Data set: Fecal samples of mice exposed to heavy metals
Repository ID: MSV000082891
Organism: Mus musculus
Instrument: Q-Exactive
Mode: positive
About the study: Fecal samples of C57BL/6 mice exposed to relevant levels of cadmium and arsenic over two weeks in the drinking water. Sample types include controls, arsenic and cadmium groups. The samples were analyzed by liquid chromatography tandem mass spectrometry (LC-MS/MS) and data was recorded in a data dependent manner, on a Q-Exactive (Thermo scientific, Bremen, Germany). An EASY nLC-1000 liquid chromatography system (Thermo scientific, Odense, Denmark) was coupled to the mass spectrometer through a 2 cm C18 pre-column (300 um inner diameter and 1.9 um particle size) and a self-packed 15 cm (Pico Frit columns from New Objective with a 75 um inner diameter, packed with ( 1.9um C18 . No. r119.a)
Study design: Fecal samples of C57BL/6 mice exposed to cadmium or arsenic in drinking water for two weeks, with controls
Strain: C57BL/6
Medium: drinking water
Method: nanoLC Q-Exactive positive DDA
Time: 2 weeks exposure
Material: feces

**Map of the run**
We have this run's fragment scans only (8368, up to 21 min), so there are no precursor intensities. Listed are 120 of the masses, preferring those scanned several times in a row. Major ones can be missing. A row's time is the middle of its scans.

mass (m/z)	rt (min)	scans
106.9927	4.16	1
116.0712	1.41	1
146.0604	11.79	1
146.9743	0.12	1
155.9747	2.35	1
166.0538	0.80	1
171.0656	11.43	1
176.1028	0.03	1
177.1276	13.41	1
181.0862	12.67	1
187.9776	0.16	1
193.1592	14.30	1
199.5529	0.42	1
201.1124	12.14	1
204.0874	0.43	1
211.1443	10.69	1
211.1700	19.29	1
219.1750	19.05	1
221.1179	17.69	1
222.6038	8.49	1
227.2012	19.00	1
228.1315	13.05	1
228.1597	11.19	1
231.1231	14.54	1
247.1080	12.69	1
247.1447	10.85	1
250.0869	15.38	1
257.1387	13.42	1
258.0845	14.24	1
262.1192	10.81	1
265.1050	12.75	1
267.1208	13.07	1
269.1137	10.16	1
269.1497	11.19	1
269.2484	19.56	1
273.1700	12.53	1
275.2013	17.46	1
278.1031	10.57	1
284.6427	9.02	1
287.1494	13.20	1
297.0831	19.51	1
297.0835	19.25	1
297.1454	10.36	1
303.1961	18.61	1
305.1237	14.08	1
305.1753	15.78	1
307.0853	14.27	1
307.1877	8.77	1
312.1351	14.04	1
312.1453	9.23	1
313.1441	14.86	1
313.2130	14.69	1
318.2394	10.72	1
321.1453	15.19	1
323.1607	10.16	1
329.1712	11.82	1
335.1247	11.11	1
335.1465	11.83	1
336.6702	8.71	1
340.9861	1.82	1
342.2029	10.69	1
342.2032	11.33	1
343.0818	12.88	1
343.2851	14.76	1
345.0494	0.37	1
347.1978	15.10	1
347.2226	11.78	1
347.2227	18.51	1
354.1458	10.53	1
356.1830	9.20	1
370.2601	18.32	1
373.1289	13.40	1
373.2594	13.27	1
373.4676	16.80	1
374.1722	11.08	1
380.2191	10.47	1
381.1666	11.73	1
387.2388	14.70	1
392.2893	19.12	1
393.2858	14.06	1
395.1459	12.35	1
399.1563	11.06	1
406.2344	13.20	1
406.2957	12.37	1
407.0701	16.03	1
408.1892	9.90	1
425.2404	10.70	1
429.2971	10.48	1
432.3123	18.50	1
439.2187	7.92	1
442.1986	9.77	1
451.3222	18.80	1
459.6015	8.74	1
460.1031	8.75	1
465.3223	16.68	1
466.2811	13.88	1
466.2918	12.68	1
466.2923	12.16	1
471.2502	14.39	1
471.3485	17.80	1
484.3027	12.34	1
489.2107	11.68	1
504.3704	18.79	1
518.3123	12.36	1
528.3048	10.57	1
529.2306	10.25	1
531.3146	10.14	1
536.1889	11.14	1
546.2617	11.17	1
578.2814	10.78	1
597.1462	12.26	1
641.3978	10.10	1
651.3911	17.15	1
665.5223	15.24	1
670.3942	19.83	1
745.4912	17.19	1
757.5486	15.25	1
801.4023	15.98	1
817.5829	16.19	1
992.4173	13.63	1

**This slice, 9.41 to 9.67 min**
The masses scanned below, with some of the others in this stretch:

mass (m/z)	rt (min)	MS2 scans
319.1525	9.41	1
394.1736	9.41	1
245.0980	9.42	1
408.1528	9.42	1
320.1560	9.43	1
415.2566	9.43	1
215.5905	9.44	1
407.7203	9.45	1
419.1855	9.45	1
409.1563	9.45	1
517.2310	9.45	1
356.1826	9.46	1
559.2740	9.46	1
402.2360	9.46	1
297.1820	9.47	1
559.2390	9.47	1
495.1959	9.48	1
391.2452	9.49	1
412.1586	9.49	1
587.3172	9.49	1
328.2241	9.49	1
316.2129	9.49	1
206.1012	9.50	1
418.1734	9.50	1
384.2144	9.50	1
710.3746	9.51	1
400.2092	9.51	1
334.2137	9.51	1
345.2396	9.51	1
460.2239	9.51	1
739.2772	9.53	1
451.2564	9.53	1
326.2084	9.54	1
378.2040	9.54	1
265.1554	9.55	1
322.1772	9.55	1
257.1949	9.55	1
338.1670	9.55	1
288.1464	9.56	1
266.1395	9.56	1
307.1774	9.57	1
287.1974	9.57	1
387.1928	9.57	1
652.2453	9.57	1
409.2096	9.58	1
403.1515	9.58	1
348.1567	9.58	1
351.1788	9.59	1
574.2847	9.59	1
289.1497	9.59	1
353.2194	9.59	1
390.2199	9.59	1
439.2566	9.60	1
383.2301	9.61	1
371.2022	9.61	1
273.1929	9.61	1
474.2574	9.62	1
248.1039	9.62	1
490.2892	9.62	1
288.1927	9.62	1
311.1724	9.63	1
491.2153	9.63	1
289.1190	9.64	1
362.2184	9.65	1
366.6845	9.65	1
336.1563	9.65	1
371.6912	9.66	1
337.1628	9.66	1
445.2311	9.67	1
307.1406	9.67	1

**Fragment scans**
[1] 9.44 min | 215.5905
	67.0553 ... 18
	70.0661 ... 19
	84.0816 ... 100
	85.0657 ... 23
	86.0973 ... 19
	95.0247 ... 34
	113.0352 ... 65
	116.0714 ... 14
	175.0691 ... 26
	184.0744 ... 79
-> No annotation.

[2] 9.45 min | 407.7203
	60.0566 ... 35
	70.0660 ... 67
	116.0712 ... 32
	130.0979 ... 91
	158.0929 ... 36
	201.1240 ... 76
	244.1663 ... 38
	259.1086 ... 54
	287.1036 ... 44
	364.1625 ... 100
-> Small ions: 158.0929 C6H12N3O2+, 130.0979 C5H12N3O+, 116.0712 C5H10NO2+, 70.0660 C4H8N+. Possible markers: 70.0660 (proline immonium).

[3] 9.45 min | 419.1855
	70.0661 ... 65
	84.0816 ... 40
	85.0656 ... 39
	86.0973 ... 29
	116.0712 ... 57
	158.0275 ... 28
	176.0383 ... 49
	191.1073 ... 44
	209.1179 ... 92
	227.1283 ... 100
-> Candidate ion formulas, none certain: C18H31N2O7S+, score 0.20. Small ions: 116.0712 C5H10NO2+, 86.0973 C5H12N+, 85.0656 C5H9O+, 84.0816 C5H10N+, 70.0661 C4H8N+. Possible markers: 86.0973 (leucine or isoleucine immonium), 84.0816 (lysine or pipecolate immonium), 70.0661 (proline immonium).

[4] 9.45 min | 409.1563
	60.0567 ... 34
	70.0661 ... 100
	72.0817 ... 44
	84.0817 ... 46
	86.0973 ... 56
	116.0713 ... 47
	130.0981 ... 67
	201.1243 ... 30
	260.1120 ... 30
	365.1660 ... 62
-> Small ions: 130.0981 C5H12N3O+, 116.0713 C5H10NO2+, 86.0973 C5H12N+, 84.0817 C5H10N+, 72.0817 C4H10N+, 70.0661 C4H8N+. Possible markers: 86.0973 (leucine or isoleucine immonium), 84.0817 (lysine or pipecolate immonium), 70.0661 (proline immonium).

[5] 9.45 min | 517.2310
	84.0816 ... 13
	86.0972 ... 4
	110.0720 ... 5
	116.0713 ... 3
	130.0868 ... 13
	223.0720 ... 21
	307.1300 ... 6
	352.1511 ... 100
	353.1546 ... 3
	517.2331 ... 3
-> Candidate ion formulas, none certain: C25H33N4O8+, score 0.09. Small ions: 130.0868 C6H12NO2+, 84.0816 C5H10N+.

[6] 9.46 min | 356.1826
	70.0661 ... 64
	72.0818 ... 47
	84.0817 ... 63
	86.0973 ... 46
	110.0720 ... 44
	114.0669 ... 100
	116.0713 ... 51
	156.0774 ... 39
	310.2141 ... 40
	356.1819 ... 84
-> Composition C16H26N3O6+; not identified further. Estimated probability 0.98.
Annotated peaks:
70.0661 = C4H8N+
72.0818 = C4H10N+
84.0817 = C5H10N+
86.0973 = C5H12N+
110.0720 = C5H8N3+
114.0669 = C4H8N3O+
116.0713 = C5H10NO2+
156.0774 = C6H10N3O2+
356.1819 = C16H26N3O6+ precursor

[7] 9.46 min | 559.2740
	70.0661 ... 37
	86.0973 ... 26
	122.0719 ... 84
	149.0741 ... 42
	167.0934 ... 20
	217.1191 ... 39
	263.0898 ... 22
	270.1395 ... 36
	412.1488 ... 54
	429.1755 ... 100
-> Ion C23H39N6O10+, likely [M+H]+ of C23H38N6O10; structure open. This scan alone may not settle the call. Estimated probability 0.71.
Annotated peaks:
70.0661 = C4H8N+
86.0973 = C5H12N+
122.0719 = C6H8N3+
167.0934 = C7H11N4O+
217.1191 = C9H17N2O4+
412.1488 = C16H22N5O8+
429.1755 = C16H25N6O8+

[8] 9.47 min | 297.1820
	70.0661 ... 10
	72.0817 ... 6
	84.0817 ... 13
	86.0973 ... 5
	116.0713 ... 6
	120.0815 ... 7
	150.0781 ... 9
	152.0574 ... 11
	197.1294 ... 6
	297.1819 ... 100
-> Tentative composition C15H25N2O4+. Estimated probability 0.54.
Annotated peaks:
70.0661 = C4H8N+
72.0817 = C4H10N+
84.0817 = C5H10N+
86.0973 = C5H12N+
116.0713 = C5H10NO2+
120.0815 = C8H10N+
197.1294 = C10H17N2O2+
297.1819 = C15H25N2O4+ precursor

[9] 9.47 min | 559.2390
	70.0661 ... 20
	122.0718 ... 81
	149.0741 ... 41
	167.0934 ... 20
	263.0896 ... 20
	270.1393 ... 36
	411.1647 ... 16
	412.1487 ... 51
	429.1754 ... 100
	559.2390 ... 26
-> Ion C23H39N6O6S2+, likely [M+H]+ of C23H38N6O6S2; structure open. Estimated probability 0.81.
Annotated peaks:
70.0661 = C4H8N+
122.0718 = C6H8N3+
167.0934 = C7H11N4O+
412.1487 = C17H26N5O3S2+
429.1754 = C17H29N6O3S2+
559.2390 = C23H39N6O6S2+ precursor
Chance of each structure for C23H38N6O6S2 [M+H]+:
CC(=C(CCO)SSCCNC(=O)CCNC(=O)C(O)C(C)(C)CO)N(C=O)Cc1cnc(C)nc1N (in silico): 0.10
not listed: 0.90

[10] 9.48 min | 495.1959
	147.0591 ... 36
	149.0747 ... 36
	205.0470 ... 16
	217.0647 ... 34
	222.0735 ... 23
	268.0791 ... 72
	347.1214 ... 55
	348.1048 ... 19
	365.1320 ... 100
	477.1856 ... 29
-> Ion C19H35N4O7S2+, likely [M+H]+ of C19H34N4O7S2; structure open. Estimated probability 0.80.
Annotated peaks:
147.0591 = C5H11N2OS+
149.0747 = C5H13N2OS+
348.1048 = C16H18N3O4S+
365.1320 = C13H25N4O4S2+
477.1856 = C19H33N4O6S2+
Chance of each structure for C19H34N4O7S2 [M+H]+:
CC(C)(CO)C(O)C(=O)NCCC(=O)NCCSSCC(N)C(=O)N1CCCC1C(=O)O (in silico): 0.13
not listed: 0.87

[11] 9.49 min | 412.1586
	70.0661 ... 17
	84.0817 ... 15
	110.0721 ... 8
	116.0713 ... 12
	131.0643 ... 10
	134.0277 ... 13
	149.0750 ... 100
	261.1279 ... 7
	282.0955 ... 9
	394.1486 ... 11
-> Mass differences fit H2O to 394.1486. Small ions: 116.0713 C5H10NO2+, 84.0817 C5H10N+, 70.0661 C4H8N+. Possible markers: 70.0661 (proline immonium).

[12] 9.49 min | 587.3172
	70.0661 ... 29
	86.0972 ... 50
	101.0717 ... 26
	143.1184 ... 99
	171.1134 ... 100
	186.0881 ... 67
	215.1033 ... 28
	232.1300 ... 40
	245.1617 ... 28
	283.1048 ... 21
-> Ion C24H43N8O9+, likely [M+H]+ of C24H42N8O9; structure open. Estimated probability 0.93.
Annotated peaks:
70.0661 = C4H8N+
86.0972 = C5H12N+
101.0717 = C4H9N2O+
143.1184 = C7H15N2O+
171.1134 = C8H15N2O2+
186.0881 = C7H12N3O3+
215.1033 = C9H15N2O4+
232.1300 = C9H18N3O4+
245.1617 = C10H21N4O3+

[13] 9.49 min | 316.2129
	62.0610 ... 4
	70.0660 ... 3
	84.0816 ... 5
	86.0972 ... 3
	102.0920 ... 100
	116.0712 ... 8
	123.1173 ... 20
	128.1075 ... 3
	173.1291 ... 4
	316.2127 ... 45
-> Ion C16H30NO5+, likely [M+H]+ of C16H29NO5; structure open. Estimated probability 0.97.
Annotated peaks:
62.0610 = C2H8NO+
84.0816 = C5H10N+
102.0920 = C5H12NO+
116.0712 = C5H10NO2+
123.1173 = C9H15+
316.2127 = C16H30NO5+ precursor
Chance of each structure for C16H29NO5 [M+H]+:
COC(=O)CCC(=O)OCCN1C(C)(C)CC(O)CC1(C)C: 0.10
CC1(C)CC(OC(=O)CCCC(=O)O)CC(C)(C)N1CCO (in silico): 0.04
COC(=O)CCC(=O)OC1CC(C)(C)N(CCO)C(C)(C)C1 (in silico): 0.04
not listed: 0.82

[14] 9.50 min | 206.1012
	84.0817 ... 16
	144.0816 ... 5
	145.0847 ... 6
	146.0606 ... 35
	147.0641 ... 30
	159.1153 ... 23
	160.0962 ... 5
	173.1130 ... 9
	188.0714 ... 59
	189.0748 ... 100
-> Composition C11H13N2O2+; not identified further. The selected precursor is its M+1 isotope peak.

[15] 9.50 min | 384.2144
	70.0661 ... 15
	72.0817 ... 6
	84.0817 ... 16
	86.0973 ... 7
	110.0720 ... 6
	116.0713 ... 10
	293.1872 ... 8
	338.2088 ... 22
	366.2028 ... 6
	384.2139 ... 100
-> Ion C18H30N3O6+, likely [M+H]+ of C18H29N3O6; structure open. Estimated probability 0.72.
Annotated peaks:
70.0661 = C4H8N+
72.0817 = C4H10N+
84.0817 = C5H10N+
86.0973 = C5H12N+
110.0720 = C5H8N3+
116.0713 = C5H10NO2+
293.1872 = C16H25N2O3+
338.2088 = C17H28N3O4+
366.2028 = C18H28N3O5+
384.2139 = C18H30N3O6+ precursor
Chance of each structure for C18H29N3O6 [M+H]+:
CCCNC(=O)C1OC1C(=O)NC(C(=O)N1CCCC1C(=O)O)C(C)CC: 0.19
not listed: 0.81

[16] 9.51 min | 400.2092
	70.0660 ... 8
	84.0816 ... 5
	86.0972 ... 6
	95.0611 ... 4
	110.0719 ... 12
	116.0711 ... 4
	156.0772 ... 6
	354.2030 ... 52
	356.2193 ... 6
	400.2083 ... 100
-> Ion C18H30N3O7+, likely [M+H]+ of C18H29N3O7; structure open. Estimated probability 0.78.
Annotated peaks:
70.0660 = C4H8N+
84.0816 = C5H10N+
86.0972 = C5H12N+
95.0611 = C5H7N2+
110.0719 = C5H8N3+
116.0711 = C5H10NO2+
156.0772 = C6H10N3O2+
354.2030 = C17H28N3O5+
356.2193 = C17H30N3O5+
400.2083 = C18H30N3O7+ precursor
Chance of each structure for C18H29N3O7 [M+H]+:
O=C(CCCCCCCC(=O)OCC(O)CO)NC(Cc1cnc[nH]1)C(=O)O (in silico): 0.12
CCC(CO)(CO)COC(=O)CCCCC(=O)NC(Cc1cnc[nH]1)C(=O)O (in silico): 0.04
not listed: 0.84

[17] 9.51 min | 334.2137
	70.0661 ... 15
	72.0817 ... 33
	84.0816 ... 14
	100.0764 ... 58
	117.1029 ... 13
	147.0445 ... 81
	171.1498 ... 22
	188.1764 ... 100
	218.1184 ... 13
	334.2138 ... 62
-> Composition C18H28N3O3+; not identified further. Estimated probability 1.00.
Annotated peaks:
70.0661 = C4H8N+
72.0817 = C4H10N+
84.0816 = C5H10N+
100.0764 = C5H10NO+
117.1029 = C5H13N2O+
147.0445 = C9H7O2+
171.1498 = C9H19N2O+
188.1764 = C9H22N3O+
218.1184 = C13H16NO2+
334.2138 = C18H28N3O3+ precursor

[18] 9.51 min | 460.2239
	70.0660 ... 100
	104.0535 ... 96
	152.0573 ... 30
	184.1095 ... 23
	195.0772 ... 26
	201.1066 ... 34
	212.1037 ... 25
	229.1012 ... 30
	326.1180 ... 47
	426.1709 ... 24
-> Ion C19H34N5O6S+, likely [M+H]+ of C19H33N5O6S; structure open. Estimated probability 0.98.
Annotated peaks:
70.0660 = C4H8N+
104.0535 = C4H10NS+
152.0573 = C5H6N5O+
184.1095 = C8H14N3O2+
195.0772 = C9H11N2O3+
201.1066 = C9H17N2OS+
212.1037 = C9H14N3O3+
229.1012 = C10H17N2O2S+
326.1180 = C14H20N3O4S+
Chance of each structure for C19H33N5O6S [M+H]+:
CSCCC(NC(=O)C1CCCN1C(=O)C(N)CC(N)=O)C(=O)NC(C(=O)O)C(C)C (in silico): 0.12
not listed: 0.88

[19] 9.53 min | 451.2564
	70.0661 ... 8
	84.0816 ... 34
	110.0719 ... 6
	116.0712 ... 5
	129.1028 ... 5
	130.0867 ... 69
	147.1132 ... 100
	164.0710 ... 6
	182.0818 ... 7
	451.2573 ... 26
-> Tentative composition C22H35N4O6+. Estimated probability 0.57.
Annotated peaks:
70.0661 = C4H8N+
84.0816 = C5H10N+
110.0719 = C5H8N3+
116.0712 = C5H10NO2+
129.1028 = C6H13N2O+
130.0867 = C6H12NO2+
147.1132 = C6H15N2O2+
164.0710 = C9H10NO2+
182.0818 = C9H12NO3+
451.2573 = C22H35N4O6+ precursor

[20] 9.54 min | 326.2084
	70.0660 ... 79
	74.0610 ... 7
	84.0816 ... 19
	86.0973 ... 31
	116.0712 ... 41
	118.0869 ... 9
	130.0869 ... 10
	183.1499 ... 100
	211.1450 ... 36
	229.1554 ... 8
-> Ion C16H28N3O4+, likely [M+H]+ of C16H27N3O4; structure open. Estimated probability 0.98.
Annotated peaks:
70.0660 = C4H8N+
74.0610 = C3H8NO+
84.0816 = C5H10N+
86.0973 = C5H12N+
116.0712 = C5H10NO2+
118.0869 = C5H12NO2+
130.0869 = C6H12NO2+
183.1499 = C10H19N2O+
211.1450 = C11H19N2O2+
229.1554 = C11H21N2O3+
Chance of each structure for C16H27N3O4 [M+H]+:
Pro-Ile-Pro, CCC(C)C(NC(=O)C1CCCN1)C(=O)N1CCCC1C(=O)O: 0.08
Ile-Pro-Pro, CCC(C)C(N)C(=O)N1CCCC1C(=O)N1CCCC1C(=O)O: 0.08
not listed: 0.84

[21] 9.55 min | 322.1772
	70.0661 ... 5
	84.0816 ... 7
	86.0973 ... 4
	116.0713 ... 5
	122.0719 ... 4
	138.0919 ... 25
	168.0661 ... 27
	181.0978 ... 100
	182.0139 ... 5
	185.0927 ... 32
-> Tentative composition C16H24N3O4+. Estimated probability 0.59.
Annotated peaks:
70.0661 = C4H8N+
84.0816 = C5H10N+
116.0713 = C5H10NO2+
122.0719 = C6H8N3+
138.0919 = C8H12NO+
168.0661 = C8H10NO3+
181.0978 = C9H13N2O2+
185.0927 = C8H13N2O3+

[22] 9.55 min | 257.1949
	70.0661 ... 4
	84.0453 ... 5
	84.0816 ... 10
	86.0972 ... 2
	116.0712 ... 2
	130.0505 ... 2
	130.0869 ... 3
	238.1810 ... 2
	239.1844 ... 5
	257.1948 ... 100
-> Mass differences fit H2O to 239.1844. Small ions: 86.0972 C5H12N+. Possible markers: 86.0972 (leucine or isoleucine immonium).

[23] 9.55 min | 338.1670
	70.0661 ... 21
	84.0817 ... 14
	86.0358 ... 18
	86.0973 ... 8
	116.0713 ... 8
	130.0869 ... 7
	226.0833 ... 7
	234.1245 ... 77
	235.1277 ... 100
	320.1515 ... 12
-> Small ions: 130.0869 C6H12NO2+, 116.0713 C5H10NO2+, 86.0973 C5H12N+, 84.0817 C5H10N+, 70.0661 C4H8N+. Possible markers: 70.0661 (proline immonium).

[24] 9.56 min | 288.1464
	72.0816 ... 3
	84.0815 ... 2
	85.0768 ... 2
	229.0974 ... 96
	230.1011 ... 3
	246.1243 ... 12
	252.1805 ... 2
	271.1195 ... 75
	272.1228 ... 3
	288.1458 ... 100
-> Formula C14H17N5O2 ([M+H]+), rings plus double bonds: 9. No structure assigned.
Annotated peaks:
246.1243 = C13H16N3O2+
271.1195 = C14H15N4O2+
288.1458 = C14H18N5O2+ precursor

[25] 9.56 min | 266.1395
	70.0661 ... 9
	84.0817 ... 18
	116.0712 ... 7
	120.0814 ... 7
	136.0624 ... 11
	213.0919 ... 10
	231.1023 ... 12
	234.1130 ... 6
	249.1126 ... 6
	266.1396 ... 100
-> Composition C14H20NO4+; not identified further. Estimated probability 0.96.
Annotated peaks:
70.0661 = C4H8N+
84.0817 = C5H10N+
116.0712 = C5H10NO2+
120.0814 = C8H10N+
213.0919 = C14H13O2+
231.1023 = C14H15O3+
234.1130 = C13H16NO3+
249.1126 = C14H17O4+
266.1396 = C14H20NO4+ precursor

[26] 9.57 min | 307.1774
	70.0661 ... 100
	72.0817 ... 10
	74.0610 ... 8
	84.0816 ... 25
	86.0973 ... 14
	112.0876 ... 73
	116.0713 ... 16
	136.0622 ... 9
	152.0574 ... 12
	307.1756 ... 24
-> Tentative composition C15H23N4O3+. This scan alone may not settle the call. Estimated probability 0.67.
Annotated peaks:
70.0661 = C4H8N+
72.0817 = C4H10N+
74.0610 = C3H8NO+
84.0816 = C5H10N+
86.0973 = C5H12N+
112.0876 = C5H10N3+
116.0713 = C5H10NO2+
307.1756 = C15H23N4O3+ precursor

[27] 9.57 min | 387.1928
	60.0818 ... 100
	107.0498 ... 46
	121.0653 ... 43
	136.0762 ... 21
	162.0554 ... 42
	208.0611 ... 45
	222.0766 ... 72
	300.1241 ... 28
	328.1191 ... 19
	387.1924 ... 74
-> Ion C21H27N2O5+, likely [M]+ of C21H27N2O5; structure open. Estimated probability 0.93. Class: Carboxylic acids and derivatives.
Annotated peaks:
60.0818 = C3H10N+
107.0498 = C7H7O+
121.0653 = C8H9O+
136.0762 = C8H10NO+
162.0554 = C9H8NO2+
208.0611 = C10H10NO4+
222.0766 = C11H12NO4+
300.1241 = C17H18NO4+
328.1191 = C18H18NO5+
387.1924 = C21H27N2O5+ precursor
Chance of each structure for C21H27N2O5 [M]+:
C[N+](C)(C)C(Cc1ccc(O)cc1)C(=O)NC(Cc1ccc(O)cc1)C(=O)O (in silico): 0.22
not listed: 0.78

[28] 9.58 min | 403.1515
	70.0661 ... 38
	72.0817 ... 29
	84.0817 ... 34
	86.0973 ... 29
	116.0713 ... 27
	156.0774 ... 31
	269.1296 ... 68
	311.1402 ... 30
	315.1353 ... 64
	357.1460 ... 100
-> Ion C20H23N2O7+, likely [M+H]+ of C20H22N2O7; structure open. Estimated probability 0.94.
Annotated peaks:
70.0661 = C4H8N+
72.0817 = C4H10N+
84.0817 = C5H10N+
86.0973 = C5H12N+
116.0713 = C5H10NO2+
269.1296 = C16H17N2O2+
311.1402 = C18H19N2O3+
315.1353 = C17H19N2O4+
357.1460 = C19H21N2O5+

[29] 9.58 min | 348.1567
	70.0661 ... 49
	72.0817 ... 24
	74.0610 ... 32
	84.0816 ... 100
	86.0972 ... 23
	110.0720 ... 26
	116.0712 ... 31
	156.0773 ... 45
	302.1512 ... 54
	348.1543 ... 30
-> Level 4: C17H21N3O5 | [M+H]+.
Annotated peaks:
70.0661 = C4H8N+
72.0817 = C4H10N+
74.0610 = C3H8NO+
84.0816 = C5H10N+
86.0972 = C5H12N+
110.0720 = C5H8N3+
116.0712 = C5H10NO2+
156.0773 = C6H10N3O2+
302.1512 = C16H20N3O3+
348.1543 = C17H22N3O5+ precursor

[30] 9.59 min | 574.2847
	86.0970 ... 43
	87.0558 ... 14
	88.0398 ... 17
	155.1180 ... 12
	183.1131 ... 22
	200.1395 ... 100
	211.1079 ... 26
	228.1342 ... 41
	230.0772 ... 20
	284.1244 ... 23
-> Ion C23H40N7O10+, likely [M+H]+ of C23H39N7O10; structure open. Estimated probability 0.94.
Annotated peaks:
86.0970 = C5H12N+
87.0558 = C3H7N2O+
88.0398 = C3H6NO2+
155.1180 = C8H15N2O+
183.1131 = C9H15N2O2+
211.1079 = C8H13N5O2+•
228.1342 = C8H16N6O2+•
230.0772 = C6H10N6O4+•

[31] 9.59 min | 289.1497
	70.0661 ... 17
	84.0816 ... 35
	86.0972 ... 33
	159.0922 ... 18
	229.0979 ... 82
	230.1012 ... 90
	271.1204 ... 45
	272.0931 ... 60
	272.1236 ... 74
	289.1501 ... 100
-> Mass differences fit NH3 to 272.1236. Small ions: 159.0922 C10H11N2+, 86.0972 C5H12N+, 84.0816 C5H10N+, 70.0661 C4H8N+. Possible markers: 159.0922 (tryptophan immonium), 84.0816 (lysine or pipecolate immonium), 70.0661 (proline immonium).

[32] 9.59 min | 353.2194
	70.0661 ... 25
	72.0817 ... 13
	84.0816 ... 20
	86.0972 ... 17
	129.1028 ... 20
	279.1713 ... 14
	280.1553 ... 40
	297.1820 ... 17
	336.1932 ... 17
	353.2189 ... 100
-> Level 4: C17H28N4O4 | [M+H]+.
Annotated peaks:
70.0661 = C4H8N+
72.0817 = C4H10N+
84.0816 = C5H10N+
86.0972 = C5H12N+
129.1028 = C6H13N2O+
279.1713 = C15H23N2O3+
280.1553 = C15H22NO4+
297.1820 = C15H25N2O4+
336.1932 = C17H26N3O4+
353.2189 = C17H29N4O4+ precursor

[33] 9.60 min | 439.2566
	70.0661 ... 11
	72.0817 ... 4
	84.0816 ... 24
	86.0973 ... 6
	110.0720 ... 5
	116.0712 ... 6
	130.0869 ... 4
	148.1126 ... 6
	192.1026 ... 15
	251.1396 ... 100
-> Tentative composition C21H35N4O6+. This ion alone may not settle the call. Estimated probability 0.75.
Annotated peaks:
70.0661 = C4H8N+
84.0816 = C5H10N+
86.0973 = C5H12N+
110.0720 = C5H8N3+
116.0712 = C5H10NO2+
148.1126 = C10H14N+
192.1026 = C11H14NO2+
251.1396 = C13H19N2O3+

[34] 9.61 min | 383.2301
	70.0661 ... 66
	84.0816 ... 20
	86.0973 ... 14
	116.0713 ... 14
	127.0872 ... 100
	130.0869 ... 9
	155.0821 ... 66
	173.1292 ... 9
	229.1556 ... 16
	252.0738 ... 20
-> Ion C18H31N4O5+, likely [M+H]+ of C18H30N4O5; structure open. Estimated probability 0.98.
Annotated peaks:
70.0661 = C4H8N+
84.0816 = C5H10N+
86.0973 = C5H12N+
116.0713 = C5H10NO2+
127.0872 = C6H11N2O+
130.0869 = C6H12NO2+
155.0821 = C7H11N2O2+
173.1292 = C8H17N2O2+
229.1556 = C11H21N2O3+

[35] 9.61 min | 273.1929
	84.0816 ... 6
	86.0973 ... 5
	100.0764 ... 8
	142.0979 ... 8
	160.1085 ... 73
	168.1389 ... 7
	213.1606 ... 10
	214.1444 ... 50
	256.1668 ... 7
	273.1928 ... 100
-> Ion C12H25N4O3+, likely [M+H]+ of C12H24N4O3; structure open. Estimated probability 0.96. Class: Carboxylic acids and derivatives.
Annotated peaks:
84.0816 = C5H10N+
86.0973 = C5H12N+
100.0764 = C5H10NO+
142.0979 = C6H12N3O+
160.1085 = C6H14N3O2+
168.1389 = C10H18NO+
213.1606 = C11H21N2O2+
214.1444 = C11H20NO3+
256.1668 = C12H22N3O3+
273.1928 = C12H25N4O3+ precursor
Chance of each structure for C12H24N4O3 [M+H]+:
CCC(C)C(NC(=O)CCCCNC(=N)N)C(=O)O (in silico): 0.18
CC(C)CC(NC(=O)CCCCNC(=N)N)C(=O)O (in silico): 0.04
not listed: 0.78

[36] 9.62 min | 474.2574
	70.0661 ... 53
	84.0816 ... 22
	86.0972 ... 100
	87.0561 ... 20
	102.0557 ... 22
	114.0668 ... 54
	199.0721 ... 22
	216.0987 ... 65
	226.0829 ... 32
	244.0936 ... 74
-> Ion C20H36N5O8+, likely [M+H]+ of C20H35N5O8; structure open. Estimated probability 0.96.
Annotated peaks:
70.0661 = C4H8N+
84.0816 = C5H10N+
86.0972 = C5H12N+
87.0561 = C3H7N2O+
102.0557 = C4H8NO2+
114.0668 = C4H8N3O+
199.0721 = C8H11N2O4+
216.0987 = C8H14N3O4+
226.0829 = C9H12N3O4+
244.0936 = C9H14N3O5+
Chance of each structure for C20H35N5O8 [M+H]+:
CC(C)CC(NC(=O)C(CCC(=O)O)NC(=O)C(N)CC(N)=O)C(=O)NC(C(=O)O)C(C)C (in silico): 0.10
CCC(C)C(NC(=O)C(CCC(=O)O)NC(=O)C(N)CC(N)=O)C(=O)NC(C(=O)O)C(C)C (in silico): 0.03
not listed: 0.87

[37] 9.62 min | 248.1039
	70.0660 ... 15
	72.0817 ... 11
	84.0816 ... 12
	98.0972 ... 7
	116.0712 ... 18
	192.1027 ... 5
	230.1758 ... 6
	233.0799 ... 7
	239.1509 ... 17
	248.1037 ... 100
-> Ion C12H14N3O3+, likely [M+H]+ of C12H13N3O3; structure open. Estimated probability 0.92.
Annotated peaks:
70.0660 = C4H8N+
72.0817 = C4H10N+
84.0816 = C5H10N+
116.0712 = C5H10NO2+
192.1027 = C11H14NO2+
233.0799 = C11H11N3O3+•
248.1037 = C12H14N3O3+ precursor

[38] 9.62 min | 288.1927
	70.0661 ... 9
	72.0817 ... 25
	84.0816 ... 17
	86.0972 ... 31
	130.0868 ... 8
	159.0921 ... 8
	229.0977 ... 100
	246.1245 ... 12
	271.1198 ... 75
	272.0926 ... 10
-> Tentative composition C13H26N3O4+. This spectrum alone may not be enough to confirm it. Some main peaks are unassigned, so the spectrum may be mixed.

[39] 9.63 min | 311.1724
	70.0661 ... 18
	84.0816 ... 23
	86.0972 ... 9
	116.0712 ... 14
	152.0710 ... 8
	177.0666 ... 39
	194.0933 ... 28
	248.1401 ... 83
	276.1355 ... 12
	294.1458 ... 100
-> Composition C14H23N4O4+; not identified further. Estimated probability 0.98.
Annotated peaks:
70.0661 = C4H8N+
84.0816 = C5H10N+
86.0972 = C5H12N+
116.0712 = C5H10NO2+
152.0710 = C8H10NO2+
177.0666 = C9H9N2O2+
194.0933 = C9H12N3O2+
248.1401 = C13H18N3O2+
276.1355 = C14H18N3O3+
294.1458 = C14H20N3O4+

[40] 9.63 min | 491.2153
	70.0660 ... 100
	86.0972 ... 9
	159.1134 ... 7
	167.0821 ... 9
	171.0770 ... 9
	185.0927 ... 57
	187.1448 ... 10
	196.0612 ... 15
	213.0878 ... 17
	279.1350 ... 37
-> Ion C23H31N4O8+, likely [M+H]+ of C23H30N4O8; structure open. Estimated probability 1.00.
Annotated peaks:
70.0660 = C4H8N+
86.0972 = C5H12N+
159.1134 = C7H15N2O2+
167.0821 = C8H11N2O2+
171.0770 = C7H11N2O3+
185.0927 = C8H13N2O3+
187.1448 = C9H19N2O2+
196.0612 = C9H10NO4+
213.0878 = C9H13N2O4+
279.1350 = C14H19N2O4+
Chance of each structure for C23H30N4O8 [M+H]+:
NC(CC(=O)O)C(=O)N1CCCC1C(=O)N1CCCC1C(=O)NC(Cc1ccc(O)cc1)C(=O)O (in silico): 0.19
not listed: 0.81

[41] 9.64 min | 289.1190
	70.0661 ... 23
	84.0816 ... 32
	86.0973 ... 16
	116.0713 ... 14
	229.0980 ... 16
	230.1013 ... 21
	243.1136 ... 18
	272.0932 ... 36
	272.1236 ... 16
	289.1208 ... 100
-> Ion C15H17N2O4+, likely [M+H]+ of C15H16N2O4; structure open. Estimated probability 0.72.
Annotated peaks:
70.0661 = C4H8N+
84.0816 = C5H10N+
86.0973 = C5H12N+
116.0713 = C5H10NO2+
229.0980 = C13H13N2O2+
243.1136 = C14H15N2O2+
272.0932 = C15H14NO4+
289.1208 = C15H17N2O4+ precursor

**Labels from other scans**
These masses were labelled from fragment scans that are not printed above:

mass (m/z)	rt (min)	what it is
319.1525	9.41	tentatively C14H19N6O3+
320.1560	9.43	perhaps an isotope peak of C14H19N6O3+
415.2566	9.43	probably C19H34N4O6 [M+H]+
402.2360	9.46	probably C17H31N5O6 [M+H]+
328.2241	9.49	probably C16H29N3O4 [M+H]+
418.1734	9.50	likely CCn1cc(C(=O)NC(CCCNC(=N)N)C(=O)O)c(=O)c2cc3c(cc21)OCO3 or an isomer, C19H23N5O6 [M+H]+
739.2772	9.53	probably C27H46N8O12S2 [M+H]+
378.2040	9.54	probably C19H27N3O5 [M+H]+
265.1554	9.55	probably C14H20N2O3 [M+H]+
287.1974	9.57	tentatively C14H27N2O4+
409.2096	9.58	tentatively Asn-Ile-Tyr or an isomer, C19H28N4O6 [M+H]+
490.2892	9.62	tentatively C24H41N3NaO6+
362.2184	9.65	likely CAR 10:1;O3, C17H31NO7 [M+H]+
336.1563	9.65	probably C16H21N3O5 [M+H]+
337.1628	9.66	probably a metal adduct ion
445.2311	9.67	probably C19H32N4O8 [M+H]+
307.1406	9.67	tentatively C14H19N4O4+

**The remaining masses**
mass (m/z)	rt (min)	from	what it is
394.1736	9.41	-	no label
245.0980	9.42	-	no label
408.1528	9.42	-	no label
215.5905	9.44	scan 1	no label
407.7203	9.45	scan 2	no label
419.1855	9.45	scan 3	no label
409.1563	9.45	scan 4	no label
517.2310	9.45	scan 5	no label
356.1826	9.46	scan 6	C16H26N3O6+
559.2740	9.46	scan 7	probably C23H38N6O10 [M+H]+
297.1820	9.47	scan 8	tentatively C15H25N2O4+
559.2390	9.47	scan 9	probably C23H38N6O6S2 [M+H]+
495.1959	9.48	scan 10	probably C19H34N4O7S2 [M+H]+
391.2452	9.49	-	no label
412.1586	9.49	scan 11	no label
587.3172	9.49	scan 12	probably C24H42N8O9 [M+H]+
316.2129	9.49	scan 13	probably C16H29NO5 [M+H]+
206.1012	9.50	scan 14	perhaps an isotope peak of C11H13N2O2+
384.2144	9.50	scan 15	probably C18H29N3O6 [M+H]+
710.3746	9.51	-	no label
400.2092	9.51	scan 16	probably C18H29N3O7 [M+H]+
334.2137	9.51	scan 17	C18H28N3O3+
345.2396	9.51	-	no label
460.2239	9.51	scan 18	probably C19H33N5O6S [M+H]+
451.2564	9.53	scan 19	tentatively C22H35N4O6+
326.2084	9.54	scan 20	probably C16H27N3O4 [M+H]+
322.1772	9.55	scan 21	tentatively C16H24N3O4+
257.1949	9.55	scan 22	no label
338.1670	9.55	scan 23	no label
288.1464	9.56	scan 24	probably C14H17N5O2 [M+H]+
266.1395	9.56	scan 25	C14H20NO4+
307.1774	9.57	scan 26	tentatively C15H23N4O3+
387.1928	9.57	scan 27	probably C21H27N2O5 [M]+
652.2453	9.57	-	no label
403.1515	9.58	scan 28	probably C20H22N2O7 [M+H]+
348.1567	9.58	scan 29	probably C17H21N3O5 [M+H]+
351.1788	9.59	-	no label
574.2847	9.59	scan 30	probably C23H39N7O10 [M+H]+
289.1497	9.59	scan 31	no label
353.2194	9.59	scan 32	probably C17H28N4O4 [M+H]+
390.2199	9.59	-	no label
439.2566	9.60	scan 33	tentatively C21H35N4O6+
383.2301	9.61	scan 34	probably C18H30N4O5 [M+H]+
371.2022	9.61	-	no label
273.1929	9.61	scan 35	probably C12H24N4O3 [M+H]+
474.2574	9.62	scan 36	probably C20H35N5O8 [M+H]+
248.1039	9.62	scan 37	probably C12H13N3O3 [M+H]+
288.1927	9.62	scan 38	tentatively C13H26N3O4+ (the spectrum may be mixed)
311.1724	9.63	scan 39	C14H23N4O4+
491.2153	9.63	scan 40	probably C23H30N4O8 [M+H]+
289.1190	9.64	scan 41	probably C15H16N2O4 [M+H]+
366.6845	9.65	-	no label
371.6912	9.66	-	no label